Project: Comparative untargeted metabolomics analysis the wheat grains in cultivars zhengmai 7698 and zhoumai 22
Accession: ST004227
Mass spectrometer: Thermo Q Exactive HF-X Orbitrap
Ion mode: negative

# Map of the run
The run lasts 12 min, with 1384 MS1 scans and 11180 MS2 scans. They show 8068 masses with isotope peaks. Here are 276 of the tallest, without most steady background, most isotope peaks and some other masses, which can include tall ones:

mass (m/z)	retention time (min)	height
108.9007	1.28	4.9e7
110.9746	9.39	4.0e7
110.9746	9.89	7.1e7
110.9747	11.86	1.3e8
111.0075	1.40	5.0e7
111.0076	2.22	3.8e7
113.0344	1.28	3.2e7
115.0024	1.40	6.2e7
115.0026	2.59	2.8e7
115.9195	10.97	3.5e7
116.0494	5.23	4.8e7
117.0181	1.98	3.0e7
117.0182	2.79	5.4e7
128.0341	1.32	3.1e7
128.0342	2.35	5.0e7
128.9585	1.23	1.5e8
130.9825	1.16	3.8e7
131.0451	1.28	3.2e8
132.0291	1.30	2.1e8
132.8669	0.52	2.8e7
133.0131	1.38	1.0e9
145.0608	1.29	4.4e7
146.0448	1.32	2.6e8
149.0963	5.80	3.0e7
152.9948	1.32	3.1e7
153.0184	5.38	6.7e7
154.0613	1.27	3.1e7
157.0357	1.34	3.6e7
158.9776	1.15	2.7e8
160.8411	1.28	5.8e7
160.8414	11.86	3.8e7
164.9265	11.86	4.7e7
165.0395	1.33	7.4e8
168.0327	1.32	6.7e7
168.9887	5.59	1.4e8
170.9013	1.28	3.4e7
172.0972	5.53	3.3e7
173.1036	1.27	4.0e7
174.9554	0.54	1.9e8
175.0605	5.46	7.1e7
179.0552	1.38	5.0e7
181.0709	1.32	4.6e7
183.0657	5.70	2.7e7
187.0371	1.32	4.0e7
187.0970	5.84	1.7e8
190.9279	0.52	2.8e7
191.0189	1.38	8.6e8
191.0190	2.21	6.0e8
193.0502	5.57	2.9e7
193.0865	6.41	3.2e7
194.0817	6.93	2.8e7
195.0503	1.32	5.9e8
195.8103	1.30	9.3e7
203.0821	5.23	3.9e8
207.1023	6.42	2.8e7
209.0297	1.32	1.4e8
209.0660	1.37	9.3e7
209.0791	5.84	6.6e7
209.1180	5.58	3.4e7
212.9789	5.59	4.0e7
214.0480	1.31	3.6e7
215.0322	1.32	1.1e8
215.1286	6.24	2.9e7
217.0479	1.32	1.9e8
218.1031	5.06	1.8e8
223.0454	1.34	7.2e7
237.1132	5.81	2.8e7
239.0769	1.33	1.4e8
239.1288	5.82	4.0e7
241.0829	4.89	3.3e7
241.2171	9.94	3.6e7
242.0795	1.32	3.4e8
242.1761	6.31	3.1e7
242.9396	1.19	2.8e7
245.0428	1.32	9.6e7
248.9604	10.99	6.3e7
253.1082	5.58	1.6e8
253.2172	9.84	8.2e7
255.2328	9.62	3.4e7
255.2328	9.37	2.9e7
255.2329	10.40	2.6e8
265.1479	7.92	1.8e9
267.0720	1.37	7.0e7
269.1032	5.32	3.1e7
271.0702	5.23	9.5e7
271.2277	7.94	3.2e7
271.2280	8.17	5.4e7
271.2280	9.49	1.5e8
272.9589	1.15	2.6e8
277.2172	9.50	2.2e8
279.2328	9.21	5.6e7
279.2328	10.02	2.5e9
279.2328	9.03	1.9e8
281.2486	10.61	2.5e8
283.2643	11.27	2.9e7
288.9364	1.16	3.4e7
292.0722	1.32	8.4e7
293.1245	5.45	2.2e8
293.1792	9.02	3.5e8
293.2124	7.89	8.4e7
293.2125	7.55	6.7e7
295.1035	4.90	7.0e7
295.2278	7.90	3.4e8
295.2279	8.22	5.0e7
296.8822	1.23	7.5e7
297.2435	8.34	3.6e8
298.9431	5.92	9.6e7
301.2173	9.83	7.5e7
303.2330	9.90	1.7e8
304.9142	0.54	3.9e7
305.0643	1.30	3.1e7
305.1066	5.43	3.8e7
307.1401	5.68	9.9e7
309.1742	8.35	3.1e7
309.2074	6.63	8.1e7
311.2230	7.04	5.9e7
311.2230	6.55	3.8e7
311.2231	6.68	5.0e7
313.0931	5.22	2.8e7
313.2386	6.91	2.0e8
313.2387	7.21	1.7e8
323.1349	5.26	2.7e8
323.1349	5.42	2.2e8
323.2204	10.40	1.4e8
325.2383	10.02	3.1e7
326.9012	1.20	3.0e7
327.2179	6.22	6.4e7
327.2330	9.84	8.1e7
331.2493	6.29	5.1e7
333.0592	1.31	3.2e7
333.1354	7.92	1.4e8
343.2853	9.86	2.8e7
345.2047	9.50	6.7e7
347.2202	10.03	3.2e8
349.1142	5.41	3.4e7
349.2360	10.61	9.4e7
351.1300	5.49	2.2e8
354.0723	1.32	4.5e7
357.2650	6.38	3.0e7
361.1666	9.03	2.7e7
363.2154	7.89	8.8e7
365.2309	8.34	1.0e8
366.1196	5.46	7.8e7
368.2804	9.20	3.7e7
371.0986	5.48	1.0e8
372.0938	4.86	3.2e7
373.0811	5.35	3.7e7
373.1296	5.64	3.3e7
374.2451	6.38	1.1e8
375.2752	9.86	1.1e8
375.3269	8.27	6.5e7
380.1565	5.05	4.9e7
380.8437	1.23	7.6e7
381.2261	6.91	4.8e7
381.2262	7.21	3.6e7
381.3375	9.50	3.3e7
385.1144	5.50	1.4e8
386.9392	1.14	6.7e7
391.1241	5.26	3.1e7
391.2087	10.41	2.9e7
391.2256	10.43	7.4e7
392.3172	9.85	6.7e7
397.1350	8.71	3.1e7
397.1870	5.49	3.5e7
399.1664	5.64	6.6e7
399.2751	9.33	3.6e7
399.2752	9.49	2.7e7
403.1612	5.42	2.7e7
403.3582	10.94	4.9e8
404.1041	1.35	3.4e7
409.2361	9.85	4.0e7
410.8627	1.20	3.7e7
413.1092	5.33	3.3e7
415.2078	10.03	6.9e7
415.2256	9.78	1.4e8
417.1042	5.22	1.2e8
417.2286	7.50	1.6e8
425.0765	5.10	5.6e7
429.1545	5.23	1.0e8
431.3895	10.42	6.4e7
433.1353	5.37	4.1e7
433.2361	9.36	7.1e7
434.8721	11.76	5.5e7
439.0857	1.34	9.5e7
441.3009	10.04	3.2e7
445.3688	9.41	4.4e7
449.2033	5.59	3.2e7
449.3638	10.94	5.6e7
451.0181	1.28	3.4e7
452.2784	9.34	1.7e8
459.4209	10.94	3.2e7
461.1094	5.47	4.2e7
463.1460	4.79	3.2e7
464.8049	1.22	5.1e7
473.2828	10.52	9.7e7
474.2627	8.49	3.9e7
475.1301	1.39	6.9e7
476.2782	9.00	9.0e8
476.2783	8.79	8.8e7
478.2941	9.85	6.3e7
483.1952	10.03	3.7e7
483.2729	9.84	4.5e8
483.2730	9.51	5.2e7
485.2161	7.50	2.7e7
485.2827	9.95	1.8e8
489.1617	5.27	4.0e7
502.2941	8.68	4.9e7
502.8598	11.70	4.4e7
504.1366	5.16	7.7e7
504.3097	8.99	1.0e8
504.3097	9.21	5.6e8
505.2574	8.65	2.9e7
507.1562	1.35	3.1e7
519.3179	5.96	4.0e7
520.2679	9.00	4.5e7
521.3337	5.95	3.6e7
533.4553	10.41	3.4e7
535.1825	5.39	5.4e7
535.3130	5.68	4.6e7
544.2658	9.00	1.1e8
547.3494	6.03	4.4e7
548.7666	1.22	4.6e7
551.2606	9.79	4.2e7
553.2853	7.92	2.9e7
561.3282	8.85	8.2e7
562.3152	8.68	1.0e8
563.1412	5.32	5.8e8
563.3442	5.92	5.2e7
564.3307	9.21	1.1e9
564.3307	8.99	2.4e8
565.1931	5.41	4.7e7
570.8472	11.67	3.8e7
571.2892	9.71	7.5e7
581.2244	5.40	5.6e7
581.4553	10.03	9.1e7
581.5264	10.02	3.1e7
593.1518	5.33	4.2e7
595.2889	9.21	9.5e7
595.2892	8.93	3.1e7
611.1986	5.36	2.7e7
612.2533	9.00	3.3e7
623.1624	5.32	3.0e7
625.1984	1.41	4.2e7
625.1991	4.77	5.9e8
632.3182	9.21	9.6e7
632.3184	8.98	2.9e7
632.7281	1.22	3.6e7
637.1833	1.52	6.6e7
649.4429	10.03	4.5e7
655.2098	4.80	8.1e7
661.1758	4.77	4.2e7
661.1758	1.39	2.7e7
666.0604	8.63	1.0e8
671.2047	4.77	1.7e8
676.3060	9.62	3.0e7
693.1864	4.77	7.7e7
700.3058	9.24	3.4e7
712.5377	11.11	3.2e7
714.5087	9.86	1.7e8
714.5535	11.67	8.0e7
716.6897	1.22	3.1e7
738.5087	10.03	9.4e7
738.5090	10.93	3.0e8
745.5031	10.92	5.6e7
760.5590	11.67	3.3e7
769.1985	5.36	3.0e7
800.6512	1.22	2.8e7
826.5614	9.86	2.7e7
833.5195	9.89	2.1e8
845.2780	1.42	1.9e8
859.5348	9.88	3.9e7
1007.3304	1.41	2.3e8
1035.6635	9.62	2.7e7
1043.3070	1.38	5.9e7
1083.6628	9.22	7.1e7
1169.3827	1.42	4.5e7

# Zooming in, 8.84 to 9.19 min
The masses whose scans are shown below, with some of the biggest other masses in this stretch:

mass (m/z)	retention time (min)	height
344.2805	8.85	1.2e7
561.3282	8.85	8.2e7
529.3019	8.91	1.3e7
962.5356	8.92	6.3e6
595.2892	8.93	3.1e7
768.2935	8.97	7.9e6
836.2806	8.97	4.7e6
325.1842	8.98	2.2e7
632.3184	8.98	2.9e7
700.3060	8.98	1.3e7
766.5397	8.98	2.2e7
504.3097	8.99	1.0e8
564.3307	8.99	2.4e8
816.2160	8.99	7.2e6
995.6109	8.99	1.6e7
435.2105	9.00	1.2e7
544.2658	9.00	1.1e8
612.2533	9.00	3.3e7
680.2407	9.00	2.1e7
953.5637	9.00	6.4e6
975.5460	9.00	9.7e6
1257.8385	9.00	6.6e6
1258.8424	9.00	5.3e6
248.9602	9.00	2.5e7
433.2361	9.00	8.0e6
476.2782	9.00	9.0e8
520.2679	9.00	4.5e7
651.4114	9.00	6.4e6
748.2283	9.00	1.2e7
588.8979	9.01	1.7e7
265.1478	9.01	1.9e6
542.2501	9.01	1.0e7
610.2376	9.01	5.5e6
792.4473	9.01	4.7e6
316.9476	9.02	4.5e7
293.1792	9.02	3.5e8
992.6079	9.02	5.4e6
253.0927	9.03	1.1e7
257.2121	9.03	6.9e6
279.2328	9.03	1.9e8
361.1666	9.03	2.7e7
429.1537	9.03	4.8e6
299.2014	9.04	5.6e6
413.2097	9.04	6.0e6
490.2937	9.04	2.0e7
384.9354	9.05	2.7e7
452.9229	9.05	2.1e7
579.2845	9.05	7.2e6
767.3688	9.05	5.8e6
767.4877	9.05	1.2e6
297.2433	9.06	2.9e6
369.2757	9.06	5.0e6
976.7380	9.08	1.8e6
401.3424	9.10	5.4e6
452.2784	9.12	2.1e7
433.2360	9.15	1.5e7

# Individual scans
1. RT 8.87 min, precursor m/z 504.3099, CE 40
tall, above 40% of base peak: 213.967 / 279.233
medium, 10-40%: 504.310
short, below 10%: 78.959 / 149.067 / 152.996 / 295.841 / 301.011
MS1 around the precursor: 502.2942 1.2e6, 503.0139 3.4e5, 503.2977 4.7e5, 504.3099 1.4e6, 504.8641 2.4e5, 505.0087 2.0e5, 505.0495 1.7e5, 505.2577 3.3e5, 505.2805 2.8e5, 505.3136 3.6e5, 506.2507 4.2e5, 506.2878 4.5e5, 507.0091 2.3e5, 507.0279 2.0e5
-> Ion formula probably C25H47NO7P-.

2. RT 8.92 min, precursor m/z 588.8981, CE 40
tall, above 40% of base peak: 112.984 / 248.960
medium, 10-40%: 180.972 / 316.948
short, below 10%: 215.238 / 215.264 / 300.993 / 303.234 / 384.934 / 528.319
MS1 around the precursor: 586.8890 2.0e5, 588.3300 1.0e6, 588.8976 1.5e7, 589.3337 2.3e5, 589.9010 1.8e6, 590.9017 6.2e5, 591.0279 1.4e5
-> Reads as inorganic or metal-containing ion.

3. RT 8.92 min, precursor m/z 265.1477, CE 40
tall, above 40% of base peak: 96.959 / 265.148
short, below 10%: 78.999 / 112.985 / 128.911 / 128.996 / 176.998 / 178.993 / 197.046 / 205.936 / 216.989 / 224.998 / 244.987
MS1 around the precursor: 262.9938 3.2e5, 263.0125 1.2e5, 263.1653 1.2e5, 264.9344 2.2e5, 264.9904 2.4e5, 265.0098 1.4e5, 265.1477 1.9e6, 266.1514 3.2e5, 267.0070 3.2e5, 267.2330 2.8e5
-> Ranked ion formulas (unconfirmed): C12H25O4S-, score 0.13. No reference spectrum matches.

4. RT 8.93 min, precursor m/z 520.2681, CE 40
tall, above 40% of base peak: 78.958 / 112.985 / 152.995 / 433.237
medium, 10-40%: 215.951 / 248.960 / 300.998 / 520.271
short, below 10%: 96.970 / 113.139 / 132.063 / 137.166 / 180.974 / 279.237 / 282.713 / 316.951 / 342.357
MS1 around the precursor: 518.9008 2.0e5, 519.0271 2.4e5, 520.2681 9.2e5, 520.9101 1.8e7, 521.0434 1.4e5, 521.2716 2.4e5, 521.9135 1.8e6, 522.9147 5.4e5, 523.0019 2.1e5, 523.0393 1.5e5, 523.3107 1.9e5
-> Likely formula C24H44NO9P ([M-H]-, ion C24H43NO9P-). The spectrum may be mixed.

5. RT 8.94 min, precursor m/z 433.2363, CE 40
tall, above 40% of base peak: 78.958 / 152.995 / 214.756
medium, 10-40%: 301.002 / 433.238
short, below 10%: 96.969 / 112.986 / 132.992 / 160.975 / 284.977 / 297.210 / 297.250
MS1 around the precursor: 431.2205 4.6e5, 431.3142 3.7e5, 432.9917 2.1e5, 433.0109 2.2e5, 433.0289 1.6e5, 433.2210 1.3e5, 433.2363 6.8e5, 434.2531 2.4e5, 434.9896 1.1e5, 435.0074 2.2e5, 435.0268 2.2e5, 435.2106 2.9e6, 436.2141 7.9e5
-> Ion formula probably C21H38O7P-. May be an in-source fragment. The spectrum may be mixed.
Peaks: 433.238: precursor; 152.995: C3H6O5P-; 96.969: H2O4P-; 78.958: O3P-

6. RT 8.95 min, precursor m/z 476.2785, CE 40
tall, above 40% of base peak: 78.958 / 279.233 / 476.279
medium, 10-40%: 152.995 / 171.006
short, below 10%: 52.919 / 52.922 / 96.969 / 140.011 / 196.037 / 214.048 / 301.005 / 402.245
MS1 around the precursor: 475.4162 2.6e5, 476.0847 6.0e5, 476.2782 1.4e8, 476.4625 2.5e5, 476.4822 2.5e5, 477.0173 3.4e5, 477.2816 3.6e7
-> Lipid: LPE 18:2 (C23H44NO7P, [M-H]-).
Peaks: 476.279: precursor; 196.037: C5H11NO5P-; 171.006: C3H8O6P-; 152.995: C3H6O5P-; 140.011: C2H7NO4P-; 78.958: O3P-

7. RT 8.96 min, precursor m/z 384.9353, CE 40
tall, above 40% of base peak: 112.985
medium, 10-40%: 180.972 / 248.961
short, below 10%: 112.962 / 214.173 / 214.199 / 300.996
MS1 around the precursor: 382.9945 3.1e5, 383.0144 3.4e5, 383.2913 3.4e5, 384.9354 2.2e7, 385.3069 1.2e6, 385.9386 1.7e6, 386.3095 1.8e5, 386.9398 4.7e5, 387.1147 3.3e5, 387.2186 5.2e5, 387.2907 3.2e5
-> Likely salt cluster ion: C6O6F9Na2-.

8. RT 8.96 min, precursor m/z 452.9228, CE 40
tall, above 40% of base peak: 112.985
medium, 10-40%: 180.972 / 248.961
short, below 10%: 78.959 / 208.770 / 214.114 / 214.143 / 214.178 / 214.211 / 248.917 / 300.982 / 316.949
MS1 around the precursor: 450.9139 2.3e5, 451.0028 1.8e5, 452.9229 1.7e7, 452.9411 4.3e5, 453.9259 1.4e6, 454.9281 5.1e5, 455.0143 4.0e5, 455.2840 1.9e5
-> Reads as inorganic or metal-containing ion.

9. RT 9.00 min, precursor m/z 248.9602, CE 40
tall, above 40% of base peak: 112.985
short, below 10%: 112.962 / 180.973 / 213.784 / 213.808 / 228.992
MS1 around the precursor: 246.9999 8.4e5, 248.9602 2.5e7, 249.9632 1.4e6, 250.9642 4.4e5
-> Likely salt cluster ion: C4O4F6Na-.

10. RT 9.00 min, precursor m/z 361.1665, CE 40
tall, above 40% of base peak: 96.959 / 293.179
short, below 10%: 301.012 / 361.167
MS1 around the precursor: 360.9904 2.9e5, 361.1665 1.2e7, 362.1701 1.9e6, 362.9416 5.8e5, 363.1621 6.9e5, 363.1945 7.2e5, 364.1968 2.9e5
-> Ion formula C15H30NaO6S-; adduct and structure open. This ion alone may not settle the call.

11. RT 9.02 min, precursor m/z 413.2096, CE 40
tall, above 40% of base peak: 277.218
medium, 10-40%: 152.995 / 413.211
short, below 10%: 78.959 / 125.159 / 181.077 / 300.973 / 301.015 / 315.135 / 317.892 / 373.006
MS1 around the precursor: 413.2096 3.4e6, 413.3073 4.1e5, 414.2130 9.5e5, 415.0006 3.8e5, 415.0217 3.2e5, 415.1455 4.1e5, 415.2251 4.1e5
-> Ion formula probably C21H34O6P-. This ion alone may not settle the call.

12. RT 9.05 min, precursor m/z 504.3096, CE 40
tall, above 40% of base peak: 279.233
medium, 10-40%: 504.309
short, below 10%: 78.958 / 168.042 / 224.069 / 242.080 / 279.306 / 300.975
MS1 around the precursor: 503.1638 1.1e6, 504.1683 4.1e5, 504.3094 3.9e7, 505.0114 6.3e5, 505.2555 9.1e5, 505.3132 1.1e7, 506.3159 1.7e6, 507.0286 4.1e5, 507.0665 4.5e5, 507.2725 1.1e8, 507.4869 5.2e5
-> Likely formula C25H48NO7P ([M-H]-, ion C25H47NO7P-).

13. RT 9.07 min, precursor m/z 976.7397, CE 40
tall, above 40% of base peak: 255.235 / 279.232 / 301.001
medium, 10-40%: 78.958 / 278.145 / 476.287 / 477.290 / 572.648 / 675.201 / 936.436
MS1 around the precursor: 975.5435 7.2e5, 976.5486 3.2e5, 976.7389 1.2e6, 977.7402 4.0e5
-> Ion formula probably C57H103NO9P-. A better scan would help confirm this.

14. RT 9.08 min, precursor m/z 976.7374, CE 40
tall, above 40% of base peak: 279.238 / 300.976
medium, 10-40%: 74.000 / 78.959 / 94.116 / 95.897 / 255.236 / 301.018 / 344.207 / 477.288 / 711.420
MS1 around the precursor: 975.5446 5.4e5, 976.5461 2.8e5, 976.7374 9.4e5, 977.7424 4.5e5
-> Ion formula probably C57H103NO9P-. A better scan would help confirm this.

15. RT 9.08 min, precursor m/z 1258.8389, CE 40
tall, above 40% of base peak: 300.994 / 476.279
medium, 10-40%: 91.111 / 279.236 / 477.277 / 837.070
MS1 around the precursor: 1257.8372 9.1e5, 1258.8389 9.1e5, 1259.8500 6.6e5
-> Ion formula probably C64H112N11O14-.
Ranked candidates: CC=C=CCC(C)C(O)C1C(=O)NC(CC)C(=O)N(C)CC(=O)N(C)C(CC(C)C)C(=O)NC(C(C)C)C(=O)N(C)C(CC(C)C)C(=O)NC(C)C(=O)NC(C)C(=O)N(C)C(CC(C)C)C(=O)N(C)C(CC(C)C)C(=O)N(C)C(C(C)C)C(=O)N1C as [M+HCOO]-: 0.08; Voclosporin, C=CC=CCC(C)C(O)C1C(=O)NC(CC)C(=O)N(C)CC(=O)N(C)C(CC(C)C)C(=O)NC(C(C)C)C(=O)N(C)C(CC(C)C)C(=O)NC(C)C(=O)NC(C)C(=O)N(C)C(CC(C)C)C(=O)N(C)C(CC(C)C)C(=O)N(C)C(C(C)C)C(=O)N1C as [M+HCOO]-: 0.04; CCC1NC(=O)C(C(O)C(C)CC=CCCC(=O)O)N(C)C(=O)C(C(C)C)N(C)C(=O)C(CC(C)C)N(C)C(=O)C(CC(C)C)N(C)C(=O)C(C)NC(=O)C(C)NC(=O)C(CC(C)C)N(C)C(=O)C(C(C)C)NC(=O)C(CC(C)C)N(C)C(=O)CN(C)C1=O as [M-H]-: 0.03; not listed: 0.85
Peaks: 300.994: C9H5N2O10-

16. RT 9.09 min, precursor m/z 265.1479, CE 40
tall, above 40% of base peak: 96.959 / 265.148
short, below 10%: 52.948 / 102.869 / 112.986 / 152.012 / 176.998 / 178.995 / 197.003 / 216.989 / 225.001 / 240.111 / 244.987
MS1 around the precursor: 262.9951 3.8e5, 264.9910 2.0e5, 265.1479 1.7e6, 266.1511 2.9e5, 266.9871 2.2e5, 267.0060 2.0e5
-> Ranked ion formulas (unconfirmed): C12H25O4S-, score 0.11. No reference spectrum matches.

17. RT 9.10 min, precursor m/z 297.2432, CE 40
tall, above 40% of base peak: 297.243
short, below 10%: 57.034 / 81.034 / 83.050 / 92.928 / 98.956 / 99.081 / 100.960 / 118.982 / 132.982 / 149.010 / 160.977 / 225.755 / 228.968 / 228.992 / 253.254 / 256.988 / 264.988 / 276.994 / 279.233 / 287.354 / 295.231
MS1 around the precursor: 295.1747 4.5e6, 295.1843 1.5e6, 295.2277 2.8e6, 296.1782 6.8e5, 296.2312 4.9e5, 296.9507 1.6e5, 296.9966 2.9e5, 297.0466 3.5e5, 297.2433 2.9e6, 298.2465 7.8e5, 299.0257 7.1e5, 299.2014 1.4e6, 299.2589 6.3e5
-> No confident formula. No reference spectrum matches.

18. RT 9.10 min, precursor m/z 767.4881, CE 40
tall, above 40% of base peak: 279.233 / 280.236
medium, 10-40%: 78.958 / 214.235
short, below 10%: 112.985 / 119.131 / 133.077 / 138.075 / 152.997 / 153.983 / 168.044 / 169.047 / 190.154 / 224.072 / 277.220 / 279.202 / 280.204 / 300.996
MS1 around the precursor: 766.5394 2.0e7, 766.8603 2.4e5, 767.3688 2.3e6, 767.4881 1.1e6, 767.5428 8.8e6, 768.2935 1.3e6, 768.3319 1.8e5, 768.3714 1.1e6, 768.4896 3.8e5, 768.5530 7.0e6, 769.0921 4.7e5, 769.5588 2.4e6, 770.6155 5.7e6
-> Ion formula C42H72O10P-; adduct and structure open. The spectrum may be mixed.

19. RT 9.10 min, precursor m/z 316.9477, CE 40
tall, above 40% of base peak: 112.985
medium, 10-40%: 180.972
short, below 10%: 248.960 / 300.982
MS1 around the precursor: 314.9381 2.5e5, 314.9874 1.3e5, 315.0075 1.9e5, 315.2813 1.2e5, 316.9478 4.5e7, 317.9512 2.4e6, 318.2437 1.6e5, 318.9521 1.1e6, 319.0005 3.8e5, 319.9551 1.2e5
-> Likely salt cluster ion: C5HO6F6Na2-.

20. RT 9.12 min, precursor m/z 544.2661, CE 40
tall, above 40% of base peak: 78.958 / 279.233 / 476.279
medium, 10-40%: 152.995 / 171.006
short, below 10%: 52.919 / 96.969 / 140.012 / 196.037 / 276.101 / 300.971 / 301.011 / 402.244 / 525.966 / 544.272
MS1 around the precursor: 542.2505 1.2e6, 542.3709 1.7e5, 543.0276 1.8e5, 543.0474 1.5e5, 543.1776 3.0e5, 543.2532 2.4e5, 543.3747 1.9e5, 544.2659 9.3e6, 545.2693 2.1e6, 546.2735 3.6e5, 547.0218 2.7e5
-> Elutes with scan 6, and together they fit one molecule, C23H44NO7P, as [M-H]- there and [M-H+HCOONa]- here. That would make the ion C24H44NNaO9P-.

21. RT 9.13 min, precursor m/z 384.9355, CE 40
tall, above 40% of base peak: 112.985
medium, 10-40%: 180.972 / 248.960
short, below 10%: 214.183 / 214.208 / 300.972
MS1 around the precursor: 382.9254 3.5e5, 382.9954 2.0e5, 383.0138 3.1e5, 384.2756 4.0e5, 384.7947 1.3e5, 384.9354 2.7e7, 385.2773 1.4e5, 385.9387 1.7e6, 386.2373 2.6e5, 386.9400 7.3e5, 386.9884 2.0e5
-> Likely salt cluster ion: C6O6F9Na2-.

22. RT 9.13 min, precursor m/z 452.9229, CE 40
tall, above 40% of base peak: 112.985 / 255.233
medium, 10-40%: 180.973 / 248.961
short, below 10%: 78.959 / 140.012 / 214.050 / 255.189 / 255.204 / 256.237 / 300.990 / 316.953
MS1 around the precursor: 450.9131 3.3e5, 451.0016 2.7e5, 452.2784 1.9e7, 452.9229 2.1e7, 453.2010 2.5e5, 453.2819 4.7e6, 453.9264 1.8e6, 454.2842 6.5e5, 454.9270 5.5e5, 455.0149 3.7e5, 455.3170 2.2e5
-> Reads as inorganic or metal-containing ion. The spectrum may be mixed.

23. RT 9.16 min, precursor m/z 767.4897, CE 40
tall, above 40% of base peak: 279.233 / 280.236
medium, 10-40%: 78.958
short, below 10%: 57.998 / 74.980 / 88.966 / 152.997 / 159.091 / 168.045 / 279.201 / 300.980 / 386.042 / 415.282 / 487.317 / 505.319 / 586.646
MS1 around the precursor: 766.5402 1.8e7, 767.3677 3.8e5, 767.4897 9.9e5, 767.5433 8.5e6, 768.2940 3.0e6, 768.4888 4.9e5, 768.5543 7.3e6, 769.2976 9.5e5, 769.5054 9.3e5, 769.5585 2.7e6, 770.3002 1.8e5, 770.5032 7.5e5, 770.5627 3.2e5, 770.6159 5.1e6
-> Ion formula C42H72O10P-; adduct and structure open. The spectrum may be mixed.

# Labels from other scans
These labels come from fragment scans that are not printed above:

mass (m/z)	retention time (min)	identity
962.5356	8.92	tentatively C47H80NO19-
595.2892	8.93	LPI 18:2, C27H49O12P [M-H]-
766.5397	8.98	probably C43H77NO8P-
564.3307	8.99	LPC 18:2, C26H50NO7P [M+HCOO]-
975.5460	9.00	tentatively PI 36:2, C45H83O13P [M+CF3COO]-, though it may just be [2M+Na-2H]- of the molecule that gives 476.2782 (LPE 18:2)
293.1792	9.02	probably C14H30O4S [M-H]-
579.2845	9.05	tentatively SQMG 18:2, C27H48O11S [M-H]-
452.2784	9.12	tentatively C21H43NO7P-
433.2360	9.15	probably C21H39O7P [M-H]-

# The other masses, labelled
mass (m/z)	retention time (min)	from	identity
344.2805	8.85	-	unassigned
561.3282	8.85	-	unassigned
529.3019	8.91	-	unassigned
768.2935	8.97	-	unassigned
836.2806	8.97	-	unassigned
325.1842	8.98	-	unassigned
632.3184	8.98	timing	probably [M+HCOO+HCOONa]- of the molecule that gives 564.3307 (LPC 18:2)
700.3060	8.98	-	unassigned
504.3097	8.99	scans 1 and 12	probably C25H48NO7P [M-H]-
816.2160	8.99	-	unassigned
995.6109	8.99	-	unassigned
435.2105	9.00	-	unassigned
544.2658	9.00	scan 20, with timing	probably [M-H+HCOONa]- of the molecule that gives 476.2782 (LPE 18:2)
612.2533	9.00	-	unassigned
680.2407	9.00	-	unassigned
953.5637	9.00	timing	probably [2M-H]- of the molecule that gives 476.2782 (LPE 18:2)
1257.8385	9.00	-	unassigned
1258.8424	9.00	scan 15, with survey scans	probably an isotope peak of 1257.8385, and not the ion that its scan alone suggests
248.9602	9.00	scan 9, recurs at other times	probably a salt cluster ion (perhaps background, or a peak's tail)
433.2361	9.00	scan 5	tentatively C21H38O7P- (the spectrum may be mixed)
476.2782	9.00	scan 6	LPE 18:2, C23H44NO7P [M-H]-
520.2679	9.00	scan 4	probably C24H44NO9P [M-H]- (the spectrum may be mixed)
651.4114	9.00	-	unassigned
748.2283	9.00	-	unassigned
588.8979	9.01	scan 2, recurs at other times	probably an inorganic or metal-containing ion (perhaps background, or a peak's tail)
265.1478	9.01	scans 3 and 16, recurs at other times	unassigned (perhaps background, or a peak's tail)
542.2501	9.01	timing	probably [M+Na-2H]- of the molecule that gives 520.2679 (C24H44NO9P)
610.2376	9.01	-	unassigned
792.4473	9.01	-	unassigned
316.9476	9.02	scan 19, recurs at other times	probably a salt cluster ion (perhaps background, or a peak's tail)
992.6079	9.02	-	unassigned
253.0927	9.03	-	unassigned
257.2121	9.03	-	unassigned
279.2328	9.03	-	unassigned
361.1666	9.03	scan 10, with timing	probably [M-H+HCOONa]- of the molecule that gives 293.1792 (C14H30O4S)
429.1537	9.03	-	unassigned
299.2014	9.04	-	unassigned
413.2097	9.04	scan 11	tentatively C21H34O6P-
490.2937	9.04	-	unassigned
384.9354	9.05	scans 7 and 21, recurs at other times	probably a salt cluster ion (perhaps background, or a peak's tail)
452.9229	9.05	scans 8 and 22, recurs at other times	probably an inorganic or metal-containing ion (perhaps background, or a peak's tail)
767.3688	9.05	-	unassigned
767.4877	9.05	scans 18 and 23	probably C42H72O10P- (the spectrum may be mixed)
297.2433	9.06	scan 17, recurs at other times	unassigned (perhaps background, or a peak's tail)
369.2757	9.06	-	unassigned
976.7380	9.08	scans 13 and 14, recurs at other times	tentatively C57H103NO9P- (perhaps background, or a peak's tail)
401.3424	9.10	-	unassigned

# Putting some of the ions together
- At 8.99 min, 2 masses probably come from one molecule, LPC 18:2 (C26H50NO7P): 564.3307 [M+HCOO]- and 632.3184 [M+HCOO+HCOONa]-.
- At 9.00 min, 3 masses probably come from one molecule, LPE 18:2 (C23H44NO7P): 476.2782 [M-H]-, 544.2658 [M-H+HCOONa]- and 953.5637 [2M-H]-.
- At 9.00 min, 2 masses probably come from one molecule, C24H44NO9P: 520.2679 [M-H]- and 542.2501 [M+Na-2H]-.
- At 9.02 min, 2 masses probably come from one molecule, C14H30O4S: 293.1792 [M-H]- and 361.1666 [M-H+HCOONa]-.